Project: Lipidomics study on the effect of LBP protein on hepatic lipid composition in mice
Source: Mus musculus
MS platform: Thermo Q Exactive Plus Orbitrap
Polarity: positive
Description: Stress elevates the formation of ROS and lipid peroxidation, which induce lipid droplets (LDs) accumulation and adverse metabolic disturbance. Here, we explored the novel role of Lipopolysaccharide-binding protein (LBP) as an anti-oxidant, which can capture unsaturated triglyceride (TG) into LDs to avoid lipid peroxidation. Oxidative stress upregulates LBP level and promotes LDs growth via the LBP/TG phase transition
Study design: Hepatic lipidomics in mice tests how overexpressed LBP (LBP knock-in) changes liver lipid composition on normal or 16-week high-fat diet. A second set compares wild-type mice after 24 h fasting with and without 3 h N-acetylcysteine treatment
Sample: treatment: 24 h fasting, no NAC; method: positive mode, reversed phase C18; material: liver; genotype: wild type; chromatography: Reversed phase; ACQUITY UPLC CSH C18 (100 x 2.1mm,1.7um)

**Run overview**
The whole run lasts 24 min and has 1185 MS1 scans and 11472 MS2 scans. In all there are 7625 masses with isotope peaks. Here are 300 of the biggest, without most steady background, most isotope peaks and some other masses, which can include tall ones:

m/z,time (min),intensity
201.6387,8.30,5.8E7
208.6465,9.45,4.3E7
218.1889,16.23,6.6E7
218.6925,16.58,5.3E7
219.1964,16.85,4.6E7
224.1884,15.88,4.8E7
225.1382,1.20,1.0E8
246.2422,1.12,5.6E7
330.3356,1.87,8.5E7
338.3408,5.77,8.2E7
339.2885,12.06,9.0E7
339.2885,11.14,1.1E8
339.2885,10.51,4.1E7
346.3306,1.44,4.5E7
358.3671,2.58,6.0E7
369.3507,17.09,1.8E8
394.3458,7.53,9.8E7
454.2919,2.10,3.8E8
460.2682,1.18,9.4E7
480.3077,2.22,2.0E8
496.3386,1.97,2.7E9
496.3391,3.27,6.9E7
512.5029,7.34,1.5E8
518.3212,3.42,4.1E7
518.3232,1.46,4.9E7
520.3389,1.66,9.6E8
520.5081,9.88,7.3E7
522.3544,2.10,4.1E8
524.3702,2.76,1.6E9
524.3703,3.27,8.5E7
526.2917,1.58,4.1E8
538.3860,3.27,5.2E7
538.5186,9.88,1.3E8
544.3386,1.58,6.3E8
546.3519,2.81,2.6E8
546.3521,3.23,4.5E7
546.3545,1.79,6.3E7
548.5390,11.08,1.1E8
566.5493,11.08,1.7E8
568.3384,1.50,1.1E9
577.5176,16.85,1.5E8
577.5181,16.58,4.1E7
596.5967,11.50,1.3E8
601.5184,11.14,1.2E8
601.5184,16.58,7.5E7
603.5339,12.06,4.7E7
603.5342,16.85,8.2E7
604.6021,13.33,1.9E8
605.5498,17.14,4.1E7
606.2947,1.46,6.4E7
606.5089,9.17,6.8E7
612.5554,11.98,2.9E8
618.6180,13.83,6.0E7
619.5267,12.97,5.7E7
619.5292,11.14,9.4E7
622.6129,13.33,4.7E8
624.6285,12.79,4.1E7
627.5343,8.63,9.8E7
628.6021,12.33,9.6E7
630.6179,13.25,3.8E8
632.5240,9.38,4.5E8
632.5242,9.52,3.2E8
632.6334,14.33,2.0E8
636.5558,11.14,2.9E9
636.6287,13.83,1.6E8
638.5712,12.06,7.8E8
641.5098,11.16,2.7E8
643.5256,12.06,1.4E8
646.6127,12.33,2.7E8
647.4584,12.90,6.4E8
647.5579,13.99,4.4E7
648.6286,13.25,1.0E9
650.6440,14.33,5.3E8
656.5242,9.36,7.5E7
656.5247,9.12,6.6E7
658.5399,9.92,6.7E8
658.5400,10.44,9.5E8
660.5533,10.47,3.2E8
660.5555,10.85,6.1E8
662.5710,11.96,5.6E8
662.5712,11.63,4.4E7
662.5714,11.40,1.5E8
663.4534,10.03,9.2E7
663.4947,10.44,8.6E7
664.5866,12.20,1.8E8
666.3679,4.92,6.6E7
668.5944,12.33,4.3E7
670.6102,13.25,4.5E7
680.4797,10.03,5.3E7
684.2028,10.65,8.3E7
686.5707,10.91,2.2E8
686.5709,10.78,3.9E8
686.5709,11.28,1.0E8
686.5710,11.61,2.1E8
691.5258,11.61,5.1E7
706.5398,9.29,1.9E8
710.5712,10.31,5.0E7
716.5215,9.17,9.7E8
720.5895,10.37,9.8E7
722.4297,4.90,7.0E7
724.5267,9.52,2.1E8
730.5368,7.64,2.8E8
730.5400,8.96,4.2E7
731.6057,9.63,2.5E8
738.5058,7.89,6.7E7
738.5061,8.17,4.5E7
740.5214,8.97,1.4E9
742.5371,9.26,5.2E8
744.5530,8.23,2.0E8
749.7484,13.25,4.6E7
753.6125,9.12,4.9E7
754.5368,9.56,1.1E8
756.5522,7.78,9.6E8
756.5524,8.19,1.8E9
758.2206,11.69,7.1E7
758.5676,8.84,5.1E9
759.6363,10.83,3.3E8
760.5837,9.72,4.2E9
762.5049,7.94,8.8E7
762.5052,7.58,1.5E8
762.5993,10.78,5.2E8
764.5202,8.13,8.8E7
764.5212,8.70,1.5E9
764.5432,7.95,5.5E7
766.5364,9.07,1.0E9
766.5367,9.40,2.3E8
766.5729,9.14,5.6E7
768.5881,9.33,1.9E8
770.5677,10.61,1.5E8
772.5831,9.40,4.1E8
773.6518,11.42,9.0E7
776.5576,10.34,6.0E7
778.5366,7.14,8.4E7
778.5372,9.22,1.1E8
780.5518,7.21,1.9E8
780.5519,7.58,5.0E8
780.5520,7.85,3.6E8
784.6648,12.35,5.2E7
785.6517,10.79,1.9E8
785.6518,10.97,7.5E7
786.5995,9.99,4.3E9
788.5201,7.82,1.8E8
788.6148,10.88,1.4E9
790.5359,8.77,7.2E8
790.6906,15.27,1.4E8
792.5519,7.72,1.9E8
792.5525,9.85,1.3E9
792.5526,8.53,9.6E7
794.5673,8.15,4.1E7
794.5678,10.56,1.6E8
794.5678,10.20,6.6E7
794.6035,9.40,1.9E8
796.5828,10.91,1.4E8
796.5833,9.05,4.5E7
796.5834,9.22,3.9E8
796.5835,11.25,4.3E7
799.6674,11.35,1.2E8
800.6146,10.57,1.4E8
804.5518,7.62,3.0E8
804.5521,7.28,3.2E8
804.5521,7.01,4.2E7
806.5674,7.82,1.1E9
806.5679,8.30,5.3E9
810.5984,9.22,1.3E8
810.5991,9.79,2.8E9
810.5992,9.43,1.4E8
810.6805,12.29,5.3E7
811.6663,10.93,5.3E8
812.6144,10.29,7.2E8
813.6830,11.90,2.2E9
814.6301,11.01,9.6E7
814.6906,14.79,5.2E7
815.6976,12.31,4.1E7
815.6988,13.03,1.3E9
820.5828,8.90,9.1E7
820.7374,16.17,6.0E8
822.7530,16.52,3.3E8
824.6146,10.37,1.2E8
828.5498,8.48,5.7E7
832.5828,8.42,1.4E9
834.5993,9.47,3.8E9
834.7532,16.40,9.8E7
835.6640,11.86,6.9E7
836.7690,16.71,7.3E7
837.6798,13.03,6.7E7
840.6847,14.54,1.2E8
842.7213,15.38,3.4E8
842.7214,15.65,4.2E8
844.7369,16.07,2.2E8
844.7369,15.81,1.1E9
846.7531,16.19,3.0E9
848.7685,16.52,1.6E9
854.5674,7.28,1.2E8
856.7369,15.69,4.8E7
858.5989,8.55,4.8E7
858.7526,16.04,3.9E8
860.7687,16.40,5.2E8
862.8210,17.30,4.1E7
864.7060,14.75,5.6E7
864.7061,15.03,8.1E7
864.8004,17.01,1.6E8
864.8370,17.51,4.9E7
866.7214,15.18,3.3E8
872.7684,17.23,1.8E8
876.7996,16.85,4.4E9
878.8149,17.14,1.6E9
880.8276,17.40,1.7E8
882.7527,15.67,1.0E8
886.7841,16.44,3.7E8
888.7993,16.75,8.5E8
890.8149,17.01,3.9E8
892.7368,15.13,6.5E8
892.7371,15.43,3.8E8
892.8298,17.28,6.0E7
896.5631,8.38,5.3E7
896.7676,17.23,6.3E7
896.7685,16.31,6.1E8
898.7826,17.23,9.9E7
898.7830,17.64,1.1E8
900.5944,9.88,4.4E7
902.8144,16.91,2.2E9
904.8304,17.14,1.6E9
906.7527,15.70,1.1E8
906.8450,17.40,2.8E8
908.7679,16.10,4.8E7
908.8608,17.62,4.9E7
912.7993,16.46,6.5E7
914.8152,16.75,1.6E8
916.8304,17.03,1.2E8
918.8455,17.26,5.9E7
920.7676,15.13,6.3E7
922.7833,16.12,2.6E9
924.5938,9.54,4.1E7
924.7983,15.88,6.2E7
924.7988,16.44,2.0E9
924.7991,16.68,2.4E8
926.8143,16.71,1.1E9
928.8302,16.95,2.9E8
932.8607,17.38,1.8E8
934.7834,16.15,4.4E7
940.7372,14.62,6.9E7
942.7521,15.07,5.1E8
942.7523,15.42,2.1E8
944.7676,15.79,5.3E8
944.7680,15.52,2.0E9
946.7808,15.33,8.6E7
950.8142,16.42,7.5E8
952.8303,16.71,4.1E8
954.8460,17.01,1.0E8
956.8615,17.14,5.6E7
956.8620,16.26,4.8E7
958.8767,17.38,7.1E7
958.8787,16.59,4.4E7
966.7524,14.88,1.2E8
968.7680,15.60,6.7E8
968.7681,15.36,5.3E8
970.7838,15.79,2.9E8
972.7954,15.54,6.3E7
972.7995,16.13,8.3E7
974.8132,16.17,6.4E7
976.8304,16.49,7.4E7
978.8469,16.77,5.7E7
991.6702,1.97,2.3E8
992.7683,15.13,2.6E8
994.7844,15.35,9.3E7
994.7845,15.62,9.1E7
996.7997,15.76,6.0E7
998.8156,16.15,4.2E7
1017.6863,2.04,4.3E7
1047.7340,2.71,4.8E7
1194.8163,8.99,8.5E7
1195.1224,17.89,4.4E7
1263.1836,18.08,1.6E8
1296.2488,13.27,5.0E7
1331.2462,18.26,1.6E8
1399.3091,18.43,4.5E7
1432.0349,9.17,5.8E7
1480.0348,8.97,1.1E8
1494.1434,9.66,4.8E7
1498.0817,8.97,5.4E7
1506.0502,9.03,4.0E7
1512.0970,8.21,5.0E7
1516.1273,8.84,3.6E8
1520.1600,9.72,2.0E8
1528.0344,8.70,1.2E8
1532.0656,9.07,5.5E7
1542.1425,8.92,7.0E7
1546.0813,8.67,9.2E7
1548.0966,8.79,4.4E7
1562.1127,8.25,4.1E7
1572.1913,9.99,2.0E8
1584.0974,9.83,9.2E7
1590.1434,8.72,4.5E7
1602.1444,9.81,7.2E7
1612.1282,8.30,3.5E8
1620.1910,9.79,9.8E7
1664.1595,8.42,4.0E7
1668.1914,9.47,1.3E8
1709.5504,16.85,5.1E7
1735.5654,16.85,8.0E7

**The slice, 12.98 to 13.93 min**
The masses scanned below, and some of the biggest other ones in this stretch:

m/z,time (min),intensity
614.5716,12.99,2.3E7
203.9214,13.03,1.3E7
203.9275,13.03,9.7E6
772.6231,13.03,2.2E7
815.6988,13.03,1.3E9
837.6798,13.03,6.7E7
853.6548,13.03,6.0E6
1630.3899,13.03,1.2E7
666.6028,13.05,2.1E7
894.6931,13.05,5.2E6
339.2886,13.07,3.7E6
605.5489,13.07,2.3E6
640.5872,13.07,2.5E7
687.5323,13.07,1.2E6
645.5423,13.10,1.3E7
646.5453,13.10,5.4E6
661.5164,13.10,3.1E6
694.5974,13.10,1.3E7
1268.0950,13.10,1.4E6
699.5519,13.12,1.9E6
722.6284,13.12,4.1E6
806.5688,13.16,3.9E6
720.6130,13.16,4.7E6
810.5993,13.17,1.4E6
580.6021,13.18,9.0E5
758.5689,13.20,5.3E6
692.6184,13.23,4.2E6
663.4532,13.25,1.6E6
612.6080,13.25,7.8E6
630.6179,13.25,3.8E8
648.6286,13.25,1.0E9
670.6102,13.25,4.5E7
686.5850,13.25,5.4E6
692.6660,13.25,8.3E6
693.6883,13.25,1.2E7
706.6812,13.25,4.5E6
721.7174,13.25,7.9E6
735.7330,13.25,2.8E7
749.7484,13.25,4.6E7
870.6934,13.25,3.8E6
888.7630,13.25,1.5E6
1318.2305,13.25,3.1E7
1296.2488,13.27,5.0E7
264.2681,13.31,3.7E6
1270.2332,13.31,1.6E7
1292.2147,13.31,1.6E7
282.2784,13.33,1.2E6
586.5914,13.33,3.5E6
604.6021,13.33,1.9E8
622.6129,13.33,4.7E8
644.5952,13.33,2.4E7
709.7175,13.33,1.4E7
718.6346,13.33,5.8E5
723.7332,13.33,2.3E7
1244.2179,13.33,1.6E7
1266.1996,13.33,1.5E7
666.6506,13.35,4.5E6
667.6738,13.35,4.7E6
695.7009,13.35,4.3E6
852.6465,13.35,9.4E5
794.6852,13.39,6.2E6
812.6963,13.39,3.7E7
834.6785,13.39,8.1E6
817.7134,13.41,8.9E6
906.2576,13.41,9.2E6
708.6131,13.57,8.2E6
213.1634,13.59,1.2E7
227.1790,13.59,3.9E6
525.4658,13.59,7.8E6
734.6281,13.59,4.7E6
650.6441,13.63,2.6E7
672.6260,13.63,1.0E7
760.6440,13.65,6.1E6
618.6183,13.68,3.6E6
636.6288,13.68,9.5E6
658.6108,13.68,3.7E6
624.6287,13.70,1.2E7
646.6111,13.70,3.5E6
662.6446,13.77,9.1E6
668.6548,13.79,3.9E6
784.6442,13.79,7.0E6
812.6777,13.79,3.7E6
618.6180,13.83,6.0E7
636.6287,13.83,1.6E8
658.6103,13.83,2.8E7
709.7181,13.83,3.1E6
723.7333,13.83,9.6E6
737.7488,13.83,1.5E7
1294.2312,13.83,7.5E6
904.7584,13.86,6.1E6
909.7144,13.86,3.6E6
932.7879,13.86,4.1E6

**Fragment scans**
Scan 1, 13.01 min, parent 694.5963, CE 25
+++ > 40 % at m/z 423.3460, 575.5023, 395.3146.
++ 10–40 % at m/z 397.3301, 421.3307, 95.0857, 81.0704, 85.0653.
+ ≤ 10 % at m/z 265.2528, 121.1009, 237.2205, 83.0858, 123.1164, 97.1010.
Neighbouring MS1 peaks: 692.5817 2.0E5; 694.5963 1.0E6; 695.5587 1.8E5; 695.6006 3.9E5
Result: C42H80NO6+; most likely C42H76O6 as [M+NH4]+. No structure assigned. Class: Glycerolipids.
Peak assignments: 81.0704 C6H9+ | 83.0858 C6H11+ | 85.0653 C5H9O+ | 95.0857 C7H11+ | 97.1010 C7H13+ | 121.1009 C9H13+ | 123.1164 C9H15+ | 265.2528 C18H33O+ | 395.3146 C24H43O4+ | 421.3307 C26H45O4+ | 423.3460 C26H47O4+ | 575.5023 C37H67O4+ loss of C5H13NO2

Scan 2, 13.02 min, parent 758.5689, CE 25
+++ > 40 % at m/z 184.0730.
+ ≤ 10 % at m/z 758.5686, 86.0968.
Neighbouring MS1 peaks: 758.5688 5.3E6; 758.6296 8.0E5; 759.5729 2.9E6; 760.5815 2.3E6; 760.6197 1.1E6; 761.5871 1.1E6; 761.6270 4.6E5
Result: Lipid: PC 34:2 (C42H80NO8P, [M+H]+). Sum composition; the individual chains are not resolved.
Peak assignments: 184.0730 C5H15NO4P+ | 758.5686 precursor

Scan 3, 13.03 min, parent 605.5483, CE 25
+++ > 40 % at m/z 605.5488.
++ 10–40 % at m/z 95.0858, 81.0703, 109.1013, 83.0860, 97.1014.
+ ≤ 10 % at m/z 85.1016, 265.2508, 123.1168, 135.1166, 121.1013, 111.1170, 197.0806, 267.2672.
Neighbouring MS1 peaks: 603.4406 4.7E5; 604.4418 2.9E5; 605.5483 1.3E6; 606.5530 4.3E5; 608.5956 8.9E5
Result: The ion is C39H73O4+. Class: Glycerolipids.
Peak assignments: 81.0703 C6H9+ | 83.0860 C6H11+ | 85.1016 C6H13+ | 95.0858 C7H11+ | 97.1014 C7H13+ | 109.1013 C8H13+ | 111.1170 C8H15+ | 121.1013 C9H13+ | 123.1168 C9H15+ | 135.1166 C10H15+ | 197.0806 C10H13O4+ | 605.5488 precursor

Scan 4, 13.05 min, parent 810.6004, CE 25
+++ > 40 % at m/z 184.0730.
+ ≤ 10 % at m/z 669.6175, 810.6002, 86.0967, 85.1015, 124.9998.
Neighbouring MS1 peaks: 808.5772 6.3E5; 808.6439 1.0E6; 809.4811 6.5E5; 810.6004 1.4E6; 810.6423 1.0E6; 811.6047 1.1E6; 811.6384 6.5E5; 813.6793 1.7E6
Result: Lipid: PC 38:4 (C46H84NO8P, [M+H]+).
Peak assignments: 86.0967 C5H12N+ | 184.0730 C5H15NO4P+ | 669.6175 C45H81O3+ loss of CH4NO5P | 810.6002 precursor

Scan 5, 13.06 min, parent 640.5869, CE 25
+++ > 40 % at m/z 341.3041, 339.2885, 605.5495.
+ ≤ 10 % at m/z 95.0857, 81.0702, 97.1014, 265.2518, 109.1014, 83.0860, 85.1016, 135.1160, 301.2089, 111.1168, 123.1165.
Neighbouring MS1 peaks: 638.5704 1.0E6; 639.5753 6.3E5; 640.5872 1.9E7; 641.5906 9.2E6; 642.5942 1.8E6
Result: DG 18:0_18:1, C39H74O5, [M+NH4]+; diacylglycerol by its class-specific fragments.
Peak assignments: 81.0702 C6H9+ | 83.0860 C6H11+ | 95.0857 C7H11+ | 97.1014 C7H13+ | 109.1014 C8H13+ | 339.2885 C21H39O3+ | 341.3041 C21H41O3+ | 605.5495 C39H73O4+ loss of H2O + NH3

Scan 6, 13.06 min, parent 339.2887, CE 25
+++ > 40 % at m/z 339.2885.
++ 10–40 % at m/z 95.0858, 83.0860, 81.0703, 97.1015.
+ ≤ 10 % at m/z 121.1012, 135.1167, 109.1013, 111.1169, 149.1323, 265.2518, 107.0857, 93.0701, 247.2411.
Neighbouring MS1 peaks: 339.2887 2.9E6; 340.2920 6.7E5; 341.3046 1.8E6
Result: The ion is C21H39O3+. Class: Glycerolipids. May be an in-source fragment.
Peak assignments: 81.0703 C6H9+ | 83.0860 C6H11+ | 93.0701 C7H9+ | 95.0858 C7H11+ | 97.1015 C7H13+ | 107.0857 C8H11+ | 109.1013 C8H13+ | 111.1169 C8H15+ | 121.1012 C9H13+ | 135.1167 C10H15+ | 149.1323 C11H17+ loss of C10H22O3 | 339.2885 precursor

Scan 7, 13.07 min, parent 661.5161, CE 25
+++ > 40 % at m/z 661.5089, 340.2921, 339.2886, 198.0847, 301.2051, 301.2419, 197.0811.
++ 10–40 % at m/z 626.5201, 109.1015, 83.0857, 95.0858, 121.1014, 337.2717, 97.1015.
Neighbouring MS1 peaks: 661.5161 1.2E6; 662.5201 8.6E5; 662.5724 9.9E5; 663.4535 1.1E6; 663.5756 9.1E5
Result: Elutes with scan 5, and together they fit one molecule, C39H74O5, as [M+NH4]+ there and [M+K]+ here. Without that clue: Small ions: 121.1014 C9H13+, 109.1015 C8H13+, 97.1015 C7H13+, 95.0858 C7H11+, 83.0857 C6H11+.

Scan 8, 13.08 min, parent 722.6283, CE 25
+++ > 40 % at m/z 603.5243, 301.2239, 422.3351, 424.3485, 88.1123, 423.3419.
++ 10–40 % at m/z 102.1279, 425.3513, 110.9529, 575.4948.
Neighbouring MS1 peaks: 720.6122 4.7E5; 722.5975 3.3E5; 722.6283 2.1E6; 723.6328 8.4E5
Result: Best ion formula, uncertain: C44H84NO6+. Another ion of the same compound would help confirm this.

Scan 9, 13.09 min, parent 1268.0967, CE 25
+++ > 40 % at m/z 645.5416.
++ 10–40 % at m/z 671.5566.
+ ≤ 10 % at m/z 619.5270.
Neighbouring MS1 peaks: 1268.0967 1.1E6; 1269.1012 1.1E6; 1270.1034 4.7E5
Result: Elutes with scan 5, and together they fit one molecule, C39H74O5, as [M+NH4]+ there and [2M+Na]+ here. The ion is then C78H148NaO10+.

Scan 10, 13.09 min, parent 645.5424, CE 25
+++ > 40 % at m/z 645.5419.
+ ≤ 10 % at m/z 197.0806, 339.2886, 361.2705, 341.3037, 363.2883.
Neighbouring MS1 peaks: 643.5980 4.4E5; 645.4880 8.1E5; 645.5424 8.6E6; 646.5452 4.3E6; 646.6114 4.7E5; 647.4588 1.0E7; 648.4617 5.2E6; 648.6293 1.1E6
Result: Comes out with scan 5, and the two masses fit one molecule, C39H74O5, as [M+NH4]+ there and [M+Na]+ here. So this ion is probably C39H74NaO5+.
Peak assignments: 197.0806 C10H13O4+ | 361.2705 C21H38NaO3+ | 363.2883 C21H40NaO3+ | 645.5419 precursor

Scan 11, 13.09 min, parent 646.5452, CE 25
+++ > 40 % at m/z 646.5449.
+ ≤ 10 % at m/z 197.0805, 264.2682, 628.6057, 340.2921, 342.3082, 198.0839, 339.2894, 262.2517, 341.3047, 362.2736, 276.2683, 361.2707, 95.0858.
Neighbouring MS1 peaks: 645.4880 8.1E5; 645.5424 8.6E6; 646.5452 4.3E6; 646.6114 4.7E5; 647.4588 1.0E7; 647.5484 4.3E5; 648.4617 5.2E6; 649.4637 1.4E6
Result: Best ion formula, uncertain: C39H74NaO5+. What was isolated is the M+1 isotope of that ion.

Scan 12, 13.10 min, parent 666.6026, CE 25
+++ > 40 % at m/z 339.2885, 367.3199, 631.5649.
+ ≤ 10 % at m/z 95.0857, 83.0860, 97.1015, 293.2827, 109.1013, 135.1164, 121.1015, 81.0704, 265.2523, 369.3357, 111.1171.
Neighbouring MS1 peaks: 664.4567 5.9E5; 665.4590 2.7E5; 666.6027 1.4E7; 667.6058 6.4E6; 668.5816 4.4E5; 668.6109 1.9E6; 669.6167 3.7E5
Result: diacylglycerol; DG 18:1_20:1; C41H76O5; [M+NH4]+.
Peak assignments: 81.0704 C6H9+ | 83.0860 C6H11+ | 95.0857 C7H11+ | 97.1015 C7H13+ | 109.1013 C8H13+ | 121.1015 C9H13+ | 135.1164 C10H15+ | 265.2523 C18H33O+ | 339.2885 C21H39O3+ | 367.3199 C23H43O3+ | 369.3357 C23H45O3+ | 631.5649 C41H75O4+ loss of H2O + NH3

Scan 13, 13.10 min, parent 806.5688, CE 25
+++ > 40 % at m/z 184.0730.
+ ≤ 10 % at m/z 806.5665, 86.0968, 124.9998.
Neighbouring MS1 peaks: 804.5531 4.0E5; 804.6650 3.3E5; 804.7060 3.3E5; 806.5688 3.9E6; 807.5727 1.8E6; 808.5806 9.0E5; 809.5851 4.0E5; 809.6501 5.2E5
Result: [M+H]+ of PC 38:6, C46H80NO8P.
Peak assignments: 86.0968 C5H12N+ | 184.0730 C5H15NO4P+ | 806.5665 precursor

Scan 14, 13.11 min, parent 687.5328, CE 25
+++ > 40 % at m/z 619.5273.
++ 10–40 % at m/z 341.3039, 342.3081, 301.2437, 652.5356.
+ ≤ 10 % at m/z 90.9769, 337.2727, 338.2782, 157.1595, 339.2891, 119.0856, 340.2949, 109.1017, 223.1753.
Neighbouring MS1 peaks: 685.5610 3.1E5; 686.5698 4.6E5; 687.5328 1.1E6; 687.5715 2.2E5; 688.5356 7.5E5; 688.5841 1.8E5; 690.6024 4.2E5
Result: Comes out with scan 12, and the two masses fit one molecule, C41H76O5, as [M+NH4]+ there and [M+K]+ here. That would make the ion C41H76KO5+.

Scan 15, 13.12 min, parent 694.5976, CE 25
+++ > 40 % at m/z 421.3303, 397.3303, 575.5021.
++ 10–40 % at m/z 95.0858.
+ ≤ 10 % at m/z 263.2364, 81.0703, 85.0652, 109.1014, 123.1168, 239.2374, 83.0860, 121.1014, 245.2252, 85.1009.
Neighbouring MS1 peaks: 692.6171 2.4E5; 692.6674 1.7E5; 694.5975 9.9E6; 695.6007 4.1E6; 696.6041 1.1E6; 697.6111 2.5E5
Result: C42H80NO6+; most likely C42H76O6 as [M+NH4]+. No structure assigned. Class: Glycerolipids.
Peak assignments: 81.0703 C6H9+ | 85.0652 C5H9O+ | 95.0858 C7H11+ | 109.1014 C8H13+ | 123.1168 C9H15+ | 239.2374 C16H31O+ | 263.2364 C18H31O+ | 397.3303 C24H45O4+ | 421.3303 C26H45O4+ | 575.5021 C37H67O4+ loss of C5H13NO2

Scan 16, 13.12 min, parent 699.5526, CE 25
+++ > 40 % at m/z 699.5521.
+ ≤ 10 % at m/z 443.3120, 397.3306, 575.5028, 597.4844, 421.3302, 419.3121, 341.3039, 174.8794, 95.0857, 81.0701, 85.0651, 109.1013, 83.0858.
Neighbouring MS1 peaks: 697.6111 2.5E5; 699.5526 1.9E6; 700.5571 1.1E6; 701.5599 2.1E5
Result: Elutes with scan 1, and the two masses fit one molecule, C42H76O6, as [M+NH4]+ there and [M+Na]+ here. So this ion is probably C42H76NaO6+.
Peak assignments: 81.0701 C6H9+ | 83.0858 C6H11+ | 85.0651 C5H9O+ | 95.0857 C7H11+ | 109.1013 C8H13+ | 419.3121 C24H44NaO4+ | 597.4844 C37H66NaO4+ loss of C5H10O2 | 699.5521 precursor

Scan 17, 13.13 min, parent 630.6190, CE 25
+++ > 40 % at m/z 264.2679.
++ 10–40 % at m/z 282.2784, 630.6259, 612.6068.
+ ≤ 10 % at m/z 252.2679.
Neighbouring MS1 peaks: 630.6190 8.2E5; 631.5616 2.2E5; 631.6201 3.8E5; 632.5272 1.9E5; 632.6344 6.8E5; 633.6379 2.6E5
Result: Cer 18:1;O2/24:1, C42H81NO3, [M+H-H2O]+; ceramide by its class-specific fragments.
Peak assignments: 282.2784 C18H36NO+ | 612.6068 C42H78NO+ loss of H2O | 630.6259 precursor

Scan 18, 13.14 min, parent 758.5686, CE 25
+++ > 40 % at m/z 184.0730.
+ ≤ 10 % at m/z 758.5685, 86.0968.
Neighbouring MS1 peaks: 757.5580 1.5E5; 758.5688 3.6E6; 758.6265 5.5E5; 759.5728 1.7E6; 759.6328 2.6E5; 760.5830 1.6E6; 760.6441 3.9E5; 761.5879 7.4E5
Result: phosphatidylcholine; PC 34:2; C42H80NO8P; [M+H]+.
Peak assignments: 184.0730 C5H15NO4P+ | 758.5685 precursor

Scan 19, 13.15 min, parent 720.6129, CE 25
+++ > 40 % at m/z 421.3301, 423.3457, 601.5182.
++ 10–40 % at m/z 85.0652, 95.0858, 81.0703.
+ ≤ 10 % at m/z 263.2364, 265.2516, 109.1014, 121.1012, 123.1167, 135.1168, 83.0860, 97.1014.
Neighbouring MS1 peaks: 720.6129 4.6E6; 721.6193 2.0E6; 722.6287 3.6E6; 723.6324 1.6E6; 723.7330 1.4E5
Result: Best ion formula, uncertain: C44H82NO6+.
Peak assignments: 81.0703 C6H9+ | 83.0860 C6H11+ | 85.0652 C5H9O+ | 95.0858 C7H11+ | 97.1014 C7H13+ | 109.1014 C8H13+ | 121.1012 C9H13+ | 123.1167 C9H15+ | 135.1168 C10H15+ | 263.2364 C18H31O+ | 421.3301 C26H45O4+ | 601.5182 C39H69O4+ loss of C5H13NO2

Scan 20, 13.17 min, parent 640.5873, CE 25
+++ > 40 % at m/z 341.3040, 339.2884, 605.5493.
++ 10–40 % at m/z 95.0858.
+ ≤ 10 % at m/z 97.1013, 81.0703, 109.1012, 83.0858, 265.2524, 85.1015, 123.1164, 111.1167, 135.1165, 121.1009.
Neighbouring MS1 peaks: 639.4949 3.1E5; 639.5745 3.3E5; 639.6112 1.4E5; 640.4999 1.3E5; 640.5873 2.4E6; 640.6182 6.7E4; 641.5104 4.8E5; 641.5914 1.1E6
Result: diacylglycerol; DG 18:0_18:1; C39H74O5; [M+NH4]+.
Peak assignments: 81.0703 C6H9+ | 83.0858 C6H11+ | 85.1015 C6H13+ | 95.0858 C7H11+ | 97.1013 C7H13+ | 109.1012 C8H13+ | 265.2524 C18H33O+ | 605.5493 C39H73O4+ loss of H2O + NH3

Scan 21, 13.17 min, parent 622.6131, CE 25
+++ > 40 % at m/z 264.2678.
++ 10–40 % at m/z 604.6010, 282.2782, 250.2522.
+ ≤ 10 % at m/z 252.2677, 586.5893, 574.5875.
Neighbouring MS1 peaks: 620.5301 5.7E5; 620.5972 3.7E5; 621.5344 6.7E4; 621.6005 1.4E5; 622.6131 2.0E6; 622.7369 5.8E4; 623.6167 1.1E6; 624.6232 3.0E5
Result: ceramide; Cer 18:1;O2/22:0; C40H79NO3; [M+H]+.

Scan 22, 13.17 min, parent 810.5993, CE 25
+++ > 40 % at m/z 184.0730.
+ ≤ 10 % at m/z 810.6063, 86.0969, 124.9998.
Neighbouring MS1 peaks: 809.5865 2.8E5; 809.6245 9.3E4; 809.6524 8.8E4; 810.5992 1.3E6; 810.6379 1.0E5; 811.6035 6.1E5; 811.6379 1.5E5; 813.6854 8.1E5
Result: [M+H]+ of PC 38:4, C46H84NO8P (rule-based lipid annotation).
Peak assignments: 86.0969 C5H12N+ | 184.0730 C5H15NO4P+ | 810.6063 precursor

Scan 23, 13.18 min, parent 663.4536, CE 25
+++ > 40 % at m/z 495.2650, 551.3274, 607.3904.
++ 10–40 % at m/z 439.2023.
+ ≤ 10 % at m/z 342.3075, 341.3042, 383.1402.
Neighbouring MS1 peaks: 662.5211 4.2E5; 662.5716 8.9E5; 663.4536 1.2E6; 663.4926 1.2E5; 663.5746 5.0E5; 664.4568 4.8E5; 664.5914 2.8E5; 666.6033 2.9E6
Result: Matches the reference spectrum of Tris(2,4-di-tert-butylphenyl)phosphate. Formula C42H63O4P, ion [M+H]+, structure CC(C)(C)c1ccc(OP(=O)(Oc2ccc(C(C)(C)C)cc2C(C)(C)C)Oc2ccc(C(C)(C)C)cc2C(C)(C)C)c(C(C)(C)C)c1. Belongs to Organic phosphoric acids and derivatives.
Peak assignments: 383.1402 C22H24O4P+ | 439.2023 C26H32O4P+ | 495.2650 C30H40O4P+ loss of C12H24 | 551.3274 C34H48O4P+ loss of C8H16 | 607.3904 C38H56O4P+ loss of C4H8

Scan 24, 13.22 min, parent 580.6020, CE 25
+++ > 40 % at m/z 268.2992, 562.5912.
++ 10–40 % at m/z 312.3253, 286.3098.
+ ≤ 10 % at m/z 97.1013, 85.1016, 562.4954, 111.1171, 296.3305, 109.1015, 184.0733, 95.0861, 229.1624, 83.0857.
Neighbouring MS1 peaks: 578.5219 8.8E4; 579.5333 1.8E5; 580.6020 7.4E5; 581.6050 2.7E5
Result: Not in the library, but it fragments like Cer 38:0;O2 offset by -15.9949 = -O. 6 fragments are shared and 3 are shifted. That gives C38H77NO2 ([M+H]+). Reads as one oxygen fewer (a deoxy form). The link is tentative.
Peak assignments: 95.0861 C7H11+ | 97.1013 C7H13+ | 109.1015 C8H13+ | 111.1171 C8H15+ | 268.2992 C18H38N+ | 286.3098 C18H40NO+ | 296.3305 C20H42N+ | 312.3253 C20H42NO+ | 562.5912 C38H76NO+ loss of H2O

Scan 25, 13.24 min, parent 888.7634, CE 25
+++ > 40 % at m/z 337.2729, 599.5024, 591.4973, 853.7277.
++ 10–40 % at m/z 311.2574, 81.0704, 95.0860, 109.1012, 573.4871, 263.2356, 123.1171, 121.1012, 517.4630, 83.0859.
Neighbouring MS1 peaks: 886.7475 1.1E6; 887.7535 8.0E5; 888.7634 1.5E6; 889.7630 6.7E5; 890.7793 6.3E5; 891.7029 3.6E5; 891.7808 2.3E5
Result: Best ion formula, uncertain: C55H102NO7+. The call may need more than this one scan.
Peak assignments: 81.0704 C6H9+ | 83.0859 C6H11+ | 95.0860 C7H11+ | 109.1012 C8H13+ | 121.1012 C9H13+ | 123.1171 C9H15+ | 311.2574 C19H35O3+ | 337.2729 C21H37O3+ | 517.4630 C34H61O3+ | 573.4871 C37H65O4+ | 591.4973 C37H67O5+ | 599.5024 C39H67O4+ | 853.7277 C55H97O6+ loss of H2O + NH3

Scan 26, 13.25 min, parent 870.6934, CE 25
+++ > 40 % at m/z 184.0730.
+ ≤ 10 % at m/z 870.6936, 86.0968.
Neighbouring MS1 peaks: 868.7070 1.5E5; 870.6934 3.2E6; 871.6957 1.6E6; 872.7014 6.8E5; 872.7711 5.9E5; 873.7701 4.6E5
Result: C50H97NO8P+; most likely C50H96NO8P as [M+H]+. No structure assigned. Class: Glycerophospholipids.
Peak assignments: 184.0730 C5H15NO4P+ | 870.6936 precursor

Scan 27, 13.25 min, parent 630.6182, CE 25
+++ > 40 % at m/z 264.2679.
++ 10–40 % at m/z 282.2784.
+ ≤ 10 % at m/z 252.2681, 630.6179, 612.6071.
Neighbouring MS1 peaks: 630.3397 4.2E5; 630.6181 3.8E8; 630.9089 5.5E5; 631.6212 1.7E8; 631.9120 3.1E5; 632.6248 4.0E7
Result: The ion is C42H80NO2+. Class: Sphingolipids.
Peak assignments: 252.2681 C17H34N+ | 264.2679 C18H34N+ | 282.2784 C18H36NO+ | 630.6179 precursor

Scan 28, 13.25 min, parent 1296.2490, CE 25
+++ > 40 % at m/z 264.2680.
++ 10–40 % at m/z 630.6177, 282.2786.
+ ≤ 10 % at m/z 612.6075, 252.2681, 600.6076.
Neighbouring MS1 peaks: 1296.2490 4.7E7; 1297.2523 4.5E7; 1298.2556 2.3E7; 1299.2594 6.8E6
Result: Elutes with scan 17, and together they fit one molecule, C42H81NO3, as [M+H-H2O]+ there and [2M+H]+ here. The ion is then C84H163N2O6+.
Peak assignments: 252.2681 C17H34N+ | 264.2680 C18H34N+ | 282.2786 C18H36NO+

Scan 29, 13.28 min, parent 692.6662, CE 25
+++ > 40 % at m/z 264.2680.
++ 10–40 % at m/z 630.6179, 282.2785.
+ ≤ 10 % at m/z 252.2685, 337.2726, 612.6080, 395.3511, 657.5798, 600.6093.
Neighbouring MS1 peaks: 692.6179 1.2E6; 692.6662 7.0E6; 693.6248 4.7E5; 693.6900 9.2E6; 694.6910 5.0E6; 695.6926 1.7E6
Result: Ranked ion formulas (unconfirmed): C43H86N3O3+, score 0.13.

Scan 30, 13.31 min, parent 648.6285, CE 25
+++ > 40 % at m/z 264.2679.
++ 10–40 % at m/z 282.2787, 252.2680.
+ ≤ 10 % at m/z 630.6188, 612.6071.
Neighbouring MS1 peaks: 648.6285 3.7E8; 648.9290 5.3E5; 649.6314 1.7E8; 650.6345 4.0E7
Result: Comes out with scan 17, and the two masses fit one molecule, C42H81NO3, as [M+H-H2O]+ there and [M+H]+ here. The fragments point to ceramide: Cer 18:1;O2/24:1, C42H81NO3, [M+H]+.
Peak assignments: 252.2680 C17H34N+ | 264.2679 C18H34N+ | 282.2787 C18H36NO+ | 612.6071 C42H78NO+ loss of 2 H2O | 630.6188 C42H80NO2+ loss of H2O

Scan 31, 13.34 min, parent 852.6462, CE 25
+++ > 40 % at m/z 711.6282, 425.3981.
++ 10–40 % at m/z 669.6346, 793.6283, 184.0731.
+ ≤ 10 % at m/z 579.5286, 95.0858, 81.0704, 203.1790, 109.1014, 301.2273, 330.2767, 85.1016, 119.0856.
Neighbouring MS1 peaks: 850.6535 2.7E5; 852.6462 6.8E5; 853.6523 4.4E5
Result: The ion is C49H91NO8P+. Class: Glycerophospholipids.
Peak assignments: 81.0704 C6H9+ | 85.1016 C6H13+ | 95.0858 C7H11+ | 109.1014 C8H13+ | 119.0856 C9H11+ | 184.0731 C5H15NO4P+ | 203.1790 C15H23+ | 425.3981 C27H53O3+ | 711.6282 C47H83O4+ loss of C2H8NO4P

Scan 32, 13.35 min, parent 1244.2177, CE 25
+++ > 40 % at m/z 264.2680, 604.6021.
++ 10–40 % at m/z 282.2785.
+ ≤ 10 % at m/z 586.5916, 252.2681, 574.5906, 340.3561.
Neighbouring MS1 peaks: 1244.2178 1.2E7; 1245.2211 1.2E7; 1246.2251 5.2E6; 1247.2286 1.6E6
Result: Comes out with scan 21, and together they fit one molecule, C40H79NO3, as [M+H]+ there and [2M+H]+ here. The ion is then C80H159N2O6+.
Peak assignments: 252.2681 C17H34N+ | 264.2680 C18H34N+ | 282.2785 C18H36NO+

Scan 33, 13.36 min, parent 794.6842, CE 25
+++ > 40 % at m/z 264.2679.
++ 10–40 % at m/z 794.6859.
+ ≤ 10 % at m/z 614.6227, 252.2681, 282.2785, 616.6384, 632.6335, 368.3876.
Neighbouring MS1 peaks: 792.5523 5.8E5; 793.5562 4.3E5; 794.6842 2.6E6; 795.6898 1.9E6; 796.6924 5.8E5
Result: C48H92NO7+; most likely C48H93NO8 as [M+H-H2O]+. No structure assigned. Class: Sphingolipids.
Peak assignments: 252.2681 C17H34N+ | 264.2679 C18H34N+ | 282.2785 C18H36NO+ | 614.6227 C42H80NO+ loss of C6H12O6 | 616.6384 C42H82NO+ loss of C6H10O6 | 632.6335 C42H82NO2+ loss of C6H10O5 | 794.6859 precursor

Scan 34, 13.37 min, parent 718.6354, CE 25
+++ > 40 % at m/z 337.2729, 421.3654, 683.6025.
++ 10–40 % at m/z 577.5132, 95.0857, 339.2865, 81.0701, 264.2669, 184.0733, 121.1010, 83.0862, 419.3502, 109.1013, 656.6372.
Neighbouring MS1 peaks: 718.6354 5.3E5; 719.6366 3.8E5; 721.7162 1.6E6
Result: diacylglycerol; DG 18:2_24:2; C45H80O5; [M+NH4]+.
Peak assignments: 81.0701 C6H9+ | 83.0862 C6H11+ | 95.0857 C7H11+ | 109.1013 C8H13+ | 121.1010 C9H13+ | 337.2729 C21H37O3+ | 656.6372 C44H82NO2+ loss of CH2O3

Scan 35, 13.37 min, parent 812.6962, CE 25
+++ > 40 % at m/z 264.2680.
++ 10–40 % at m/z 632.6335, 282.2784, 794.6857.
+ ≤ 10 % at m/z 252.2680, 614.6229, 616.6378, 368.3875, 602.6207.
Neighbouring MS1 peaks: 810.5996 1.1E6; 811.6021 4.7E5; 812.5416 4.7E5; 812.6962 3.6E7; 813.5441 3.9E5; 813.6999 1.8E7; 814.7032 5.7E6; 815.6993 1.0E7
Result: Comes out with scan 33, and the two masses fit one molecule, C48H93NO8, as [M+H-H2O]+ there and [M+H]+ here. HexCer 18:1;O2/24:0, C48H93NO8, [M+H]+; hexosylceramide by its class-specific fragments. Double-bond positions are not determined.
Peak assignments: 252.2680 C17H34N+ | 264.2680 C18H34N+ | 282.2784 C18H36NO+ | 614.6229 C42H80NO+ loss of C6H14O7 | 632.6335 C42H82NO2+ loss of C6H12O6 | 794.6857 C48H92NO7+ loss of H2O

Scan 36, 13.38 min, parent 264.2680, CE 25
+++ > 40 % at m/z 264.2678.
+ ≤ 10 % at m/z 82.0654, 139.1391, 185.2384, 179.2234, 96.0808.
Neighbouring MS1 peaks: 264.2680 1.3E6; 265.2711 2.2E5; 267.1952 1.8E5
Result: The ion is C18H34N+. May be an in-source fragment.
Peak assignments: 82.0654 C5H8N+ loss of C13H26 | 96.0808 C6H10N+ loss of C12H24 | 264.2678 precursor

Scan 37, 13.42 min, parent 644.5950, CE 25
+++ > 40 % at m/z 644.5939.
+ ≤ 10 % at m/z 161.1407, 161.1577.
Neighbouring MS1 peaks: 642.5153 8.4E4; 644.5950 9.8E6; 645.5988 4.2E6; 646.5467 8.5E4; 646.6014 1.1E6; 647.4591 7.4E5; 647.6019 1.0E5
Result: This mass peaks at the same time as that of scan 21, and together they fit one molecule, C40H79NO3, as [M+H]+ there and [M+Na]+ here. [M+Na]+ of Cer 40:1;O2, C40H79NO3. Another ion of the same compound would help confirm this.

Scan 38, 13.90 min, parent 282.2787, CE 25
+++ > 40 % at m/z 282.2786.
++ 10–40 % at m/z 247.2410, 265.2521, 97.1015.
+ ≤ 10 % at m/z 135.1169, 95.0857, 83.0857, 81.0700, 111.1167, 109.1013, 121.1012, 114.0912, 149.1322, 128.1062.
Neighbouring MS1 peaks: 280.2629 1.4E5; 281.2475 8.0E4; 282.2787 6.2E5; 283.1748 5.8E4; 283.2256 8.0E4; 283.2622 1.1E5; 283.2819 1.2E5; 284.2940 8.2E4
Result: The ion is C18H36NO+. Class: Fatty Acyls.
Peak assignments: 81.0700 C6H9+ | 83.0857 C6H11+ loss of C12H25NO | 95.0857 C7H11+ loss of C11H25NO | 97.1015 C7H13+ loss of C11H23NO | 109.1013 C8H13+ loss of C10H23NO | 111.1167 C8H15+ loss of C10H21NO | 114.0912 C6H12NO+ loss of C12H24 | 121.1012 C9H13+ | 135.1169 C10H15+ | 149.1322 C11H17+ | 265.2521 C18H33O+ loss of NH3 | 282.2786 precursor

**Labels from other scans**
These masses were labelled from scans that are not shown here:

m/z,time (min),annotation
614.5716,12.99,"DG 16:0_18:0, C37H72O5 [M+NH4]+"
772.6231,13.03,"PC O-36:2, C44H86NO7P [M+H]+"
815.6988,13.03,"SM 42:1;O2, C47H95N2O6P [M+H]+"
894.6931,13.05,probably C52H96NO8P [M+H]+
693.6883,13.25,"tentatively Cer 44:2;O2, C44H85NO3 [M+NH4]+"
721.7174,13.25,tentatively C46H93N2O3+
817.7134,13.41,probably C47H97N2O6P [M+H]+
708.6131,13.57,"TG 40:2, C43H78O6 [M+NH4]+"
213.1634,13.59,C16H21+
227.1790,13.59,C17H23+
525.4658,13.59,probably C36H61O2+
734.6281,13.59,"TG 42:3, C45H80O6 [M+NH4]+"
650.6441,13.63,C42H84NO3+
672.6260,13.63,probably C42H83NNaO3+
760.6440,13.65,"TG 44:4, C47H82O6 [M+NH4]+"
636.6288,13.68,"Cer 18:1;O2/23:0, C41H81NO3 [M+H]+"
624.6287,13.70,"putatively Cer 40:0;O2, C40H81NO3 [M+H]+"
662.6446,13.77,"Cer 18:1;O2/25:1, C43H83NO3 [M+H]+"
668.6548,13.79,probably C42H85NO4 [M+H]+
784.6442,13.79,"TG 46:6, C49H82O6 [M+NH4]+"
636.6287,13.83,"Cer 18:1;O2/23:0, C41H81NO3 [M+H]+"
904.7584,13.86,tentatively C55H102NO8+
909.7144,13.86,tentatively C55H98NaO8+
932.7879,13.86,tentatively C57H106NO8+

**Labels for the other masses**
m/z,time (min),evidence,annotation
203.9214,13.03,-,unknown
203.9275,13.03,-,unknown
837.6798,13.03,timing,probably [M+Na]+ of the molecule that gives 815.6988 (SM 42:1;O2)
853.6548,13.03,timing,probably [M+K]+ of the molecule that gives 815.6988 (SM 42:1;O2)
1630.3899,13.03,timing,probably [2M+H]+ of the molecule that gives 815.6988 (SM 42:1;O2)
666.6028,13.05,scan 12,"DG 18:1_20:1, C41H76O5 [M+NH4]+"
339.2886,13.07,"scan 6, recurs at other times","C21H39O3+ (perhaps background, or a peak's tail)"
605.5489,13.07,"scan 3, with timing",probably [M+H-H2O]+ of the molecule that gives 640.5872 (DG 18:0_18:1)
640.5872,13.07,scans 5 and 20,"DG 18:0_18:1, C39H74O5 [M+NH4]+"
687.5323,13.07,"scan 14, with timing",probably [M+K]+ of the molecule that gives 666.6028 (DG 18:1_20:1)
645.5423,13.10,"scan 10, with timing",probably [M+Na]+ of the molecule that gives 640.5872 (DG 18:0_18:1)
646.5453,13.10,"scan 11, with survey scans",probably an isotope peak of 645.5423
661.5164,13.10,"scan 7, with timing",probably [M+K]+ of the molecule that gives 640.5872 (DG 18:0_18:1)
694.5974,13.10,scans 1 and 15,probably C42H76O6 [M+NH4]+
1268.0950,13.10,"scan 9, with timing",probably [2M+Na]+ of the molecule that gives 640.5872 (DG 18:0_18:1)
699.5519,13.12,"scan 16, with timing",probably [M+Na]+ of the molecule that gives 694.5974 (C42H76O6)
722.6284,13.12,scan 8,tentatively C44H84NO6+
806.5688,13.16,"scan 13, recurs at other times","PC 38:6, C46H80NO8P [M+H]+ (perhaps background, or a peak's tail)"
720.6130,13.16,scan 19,tentatively C44H82NO6+
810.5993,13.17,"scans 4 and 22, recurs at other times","PC 38:4, C46H84NO8P [M+H]+ (perhaps background, or a peak's tail)"
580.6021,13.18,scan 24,probably C38H77NO2 [M+H]+
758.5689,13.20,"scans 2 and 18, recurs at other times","PC 34:2, C42H80NO8P [M+H]+ (perhaps background, or a peak's tail)"
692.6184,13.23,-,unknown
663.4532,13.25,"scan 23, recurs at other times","putatively Tris(2,4-di-tert-butylphenyl)phosphate, C42H63O4P [M+H]+, usually a lab contaminant (perhaps background, or a peak's tail)"
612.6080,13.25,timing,probably [M+H-2H2O]+ of the molecule that gives 648.6286 (Cer 18:1;O2/24:1)
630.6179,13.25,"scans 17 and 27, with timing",probably [M+H-H2O]+ of the molecule that gives 648.6286 (Cer 18:1;O2/24:1)
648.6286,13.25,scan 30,"Cer 18:1;O2/24:1, C42H81NO3 [M+H]+"
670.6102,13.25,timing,probably [M+Na]+ of the molecule that gives 648.6286 (Cer 18:1;O2/24:1)
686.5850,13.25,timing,probably [M+K]+ of the molecule that gives 648.6286 (Cer 18:1;O2/24:1)
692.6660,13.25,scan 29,unknown
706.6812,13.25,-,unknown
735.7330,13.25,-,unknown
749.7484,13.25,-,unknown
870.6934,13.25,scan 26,probably C50H96NO8P [M+H]+
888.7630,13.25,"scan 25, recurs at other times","tentatively C55H102NO7+ (perhaps background, or a peak's tail)"
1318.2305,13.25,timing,probably [2M+Na]+ of the molecule that gives 648.6286 (Cer 18:1;O2/24:1)
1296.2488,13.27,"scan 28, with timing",probably [2M+H]+ of the molecule that gives 648.6286 (Cer 18:1;O2/24:1)
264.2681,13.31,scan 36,C18H34N+
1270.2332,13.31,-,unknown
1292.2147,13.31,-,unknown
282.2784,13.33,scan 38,C18H36NO+
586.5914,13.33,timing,probably [M+H-2H2O]+ of the molecule that gives 622.6129 (Cer 18:1;O2/22:0)
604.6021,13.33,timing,probably [M+H-H2O]+ of the molecule that gives 622.6129 (Cer 18:1;O2/22:0)
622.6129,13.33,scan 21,"Cer 18:1;O2/22:0, C40H79NO3 [M+H]+"
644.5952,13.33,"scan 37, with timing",probably [M+Na]+ of the molecule that gives 622.6129 (Cer 18:1;O2/22:0)
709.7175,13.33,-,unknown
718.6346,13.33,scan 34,"DG 18:2_24:2, C45H80O5 [M+NH4]+"
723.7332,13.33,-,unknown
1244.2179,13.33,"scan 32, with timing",probably [2M+H]+ of the molecule that gives 622.6129 (Cer 18:1;O2/22:0)
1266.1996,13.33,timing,probably [2M+Na]+ of the molecule that gives 622.6129 (Cer 18:1;O2/22:0)
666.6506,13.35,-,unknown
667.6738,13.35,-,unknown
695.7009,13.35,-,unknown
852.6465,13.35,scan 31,C49H91NO8P+
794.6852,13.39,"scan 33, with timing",probably [M+H-H2O]+ of the molecule that gives 812.6963 (HexCer 18:1;O2/24:0)
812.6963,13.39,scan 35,"HexCer 18:1;O2/24:0, C48H93NO8 [M+H]+"
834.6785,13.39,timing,probably [M+Na]+ of the molecule that gives 812.6963 (HexCer 18:1;O2/24:0)
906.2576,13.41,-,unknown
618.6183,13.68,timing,probably [M+H-H2O]+ of the molecule that gives 636.6288 (Cer 18:1;O2/23:0)
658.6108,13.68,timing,probably [M+Na]+ of the molecule that gives 636.6288 (Cer 18:1;O2/23:0)
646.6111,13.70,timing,probably [M+Na]+ of the molecule that gives 624.6287 (putatively Cer 40:0;O2)
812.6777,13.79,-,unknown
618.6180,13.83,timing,probably [M+H-H2O]+ of the molecule that gives 636.6287 (Cer 18:1;O2/23:0)
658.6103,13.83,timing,probably [M+Na]+ of the molecule that gives 636.6287 (Cer 18:1;O2/23:0)
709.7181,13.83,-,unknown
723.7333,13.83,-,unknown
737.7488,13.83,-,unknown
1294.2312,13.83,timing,probably [2M+Na]+ of the molecule that gives 636.6287 (Cer 18:1;O2/23:0)

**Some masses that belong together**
- At 13.03 min, 4 masses probably come from one molecule, SM 42:1;O2 (C47H95N2O6P): 815.6988 [M+H]+, 837.6798 [M+Na]+, 853.6548 [M+K]+ and 1630.3899 [2M+H]+.
- At 13.05 min, 2 masses probably come from one molecule, DG 18:1_20:1 (C41H76O5): 666.6028 [M+NH4]+ and 687.5323 [M+K]+.
- At 13.07 min, 5 masses probably come from one molecule, DG 18:0_18:1 (C39H74O5): 640.5872 [M+NH4]+, 645.5423 [M+Na]+, 661.5164 [M+K]+, 605.5489 [M+H-H2O]+ and 1268.0950 [2M+Na]+.
- At 13.10 min, 2 masses probably come from one molecule, C42H76O6: 694.5974 [M+NH4]+ and 699.5519 [M+Na]+.
- At 13.25 min, 7 masses probably come from one molecule, Cer 18:1;O2/24:1 (C42H81NO3): 648.6286 [M+H]+, 670.6102 [M+Na]+, 686.5850 [M+K]+, 630.6179 [M+H-H2O]+, 612.6080 [M+H-2H2O]+, 1296.2488 [2M+H]+ and 1318.2305 [2M+Na]+.
- At 13.33 min, 6 masses probably come from one molecule, Cer 18:1;O2/22:0 (C40H79NO3): 622.6129 [M+H]+, 644.5952 [M+Na]+, 604.6021 [M+H-H2O]+, 586.5914 [M+H-2H2O]+, 1244.2179 [2M+H]+ and 1266.1996 [2M+Na]+.
- At 13.39 min, 3 masses probably come from one molecule, HexCer 18:1;O2/24:0 (C48H93NO8): 812.6963 [M+H]+, 834.6785 [M+Na]+ and 794.6852 [M+H-H2O]+.
- At 13.68 min, 3 masses probably come from one molecule, Cer 18:1;O2/23:0 (C41H81NO3): 636.6288 [M+H]+, 658.6108 [M+Na]+ and 618.6183 [M+H-H2O]+.
- At 13.70 min, 2 masses probably come from one molecule, putatively Cer 40:0;O2 (C40H81NO3): 624.6287 [M+H]+ and 646.6111 [M+Na]+.
- At 13.83 min, 4 masses probably come from one molecule, Cer 18:1;O2/23:0 (C41H81NO3): 636.6287 [M+H]+, 658.6103 [M+Na]+, 618.6180 [M+H-H2O]+ and 1294.2312 [2M+Na]+.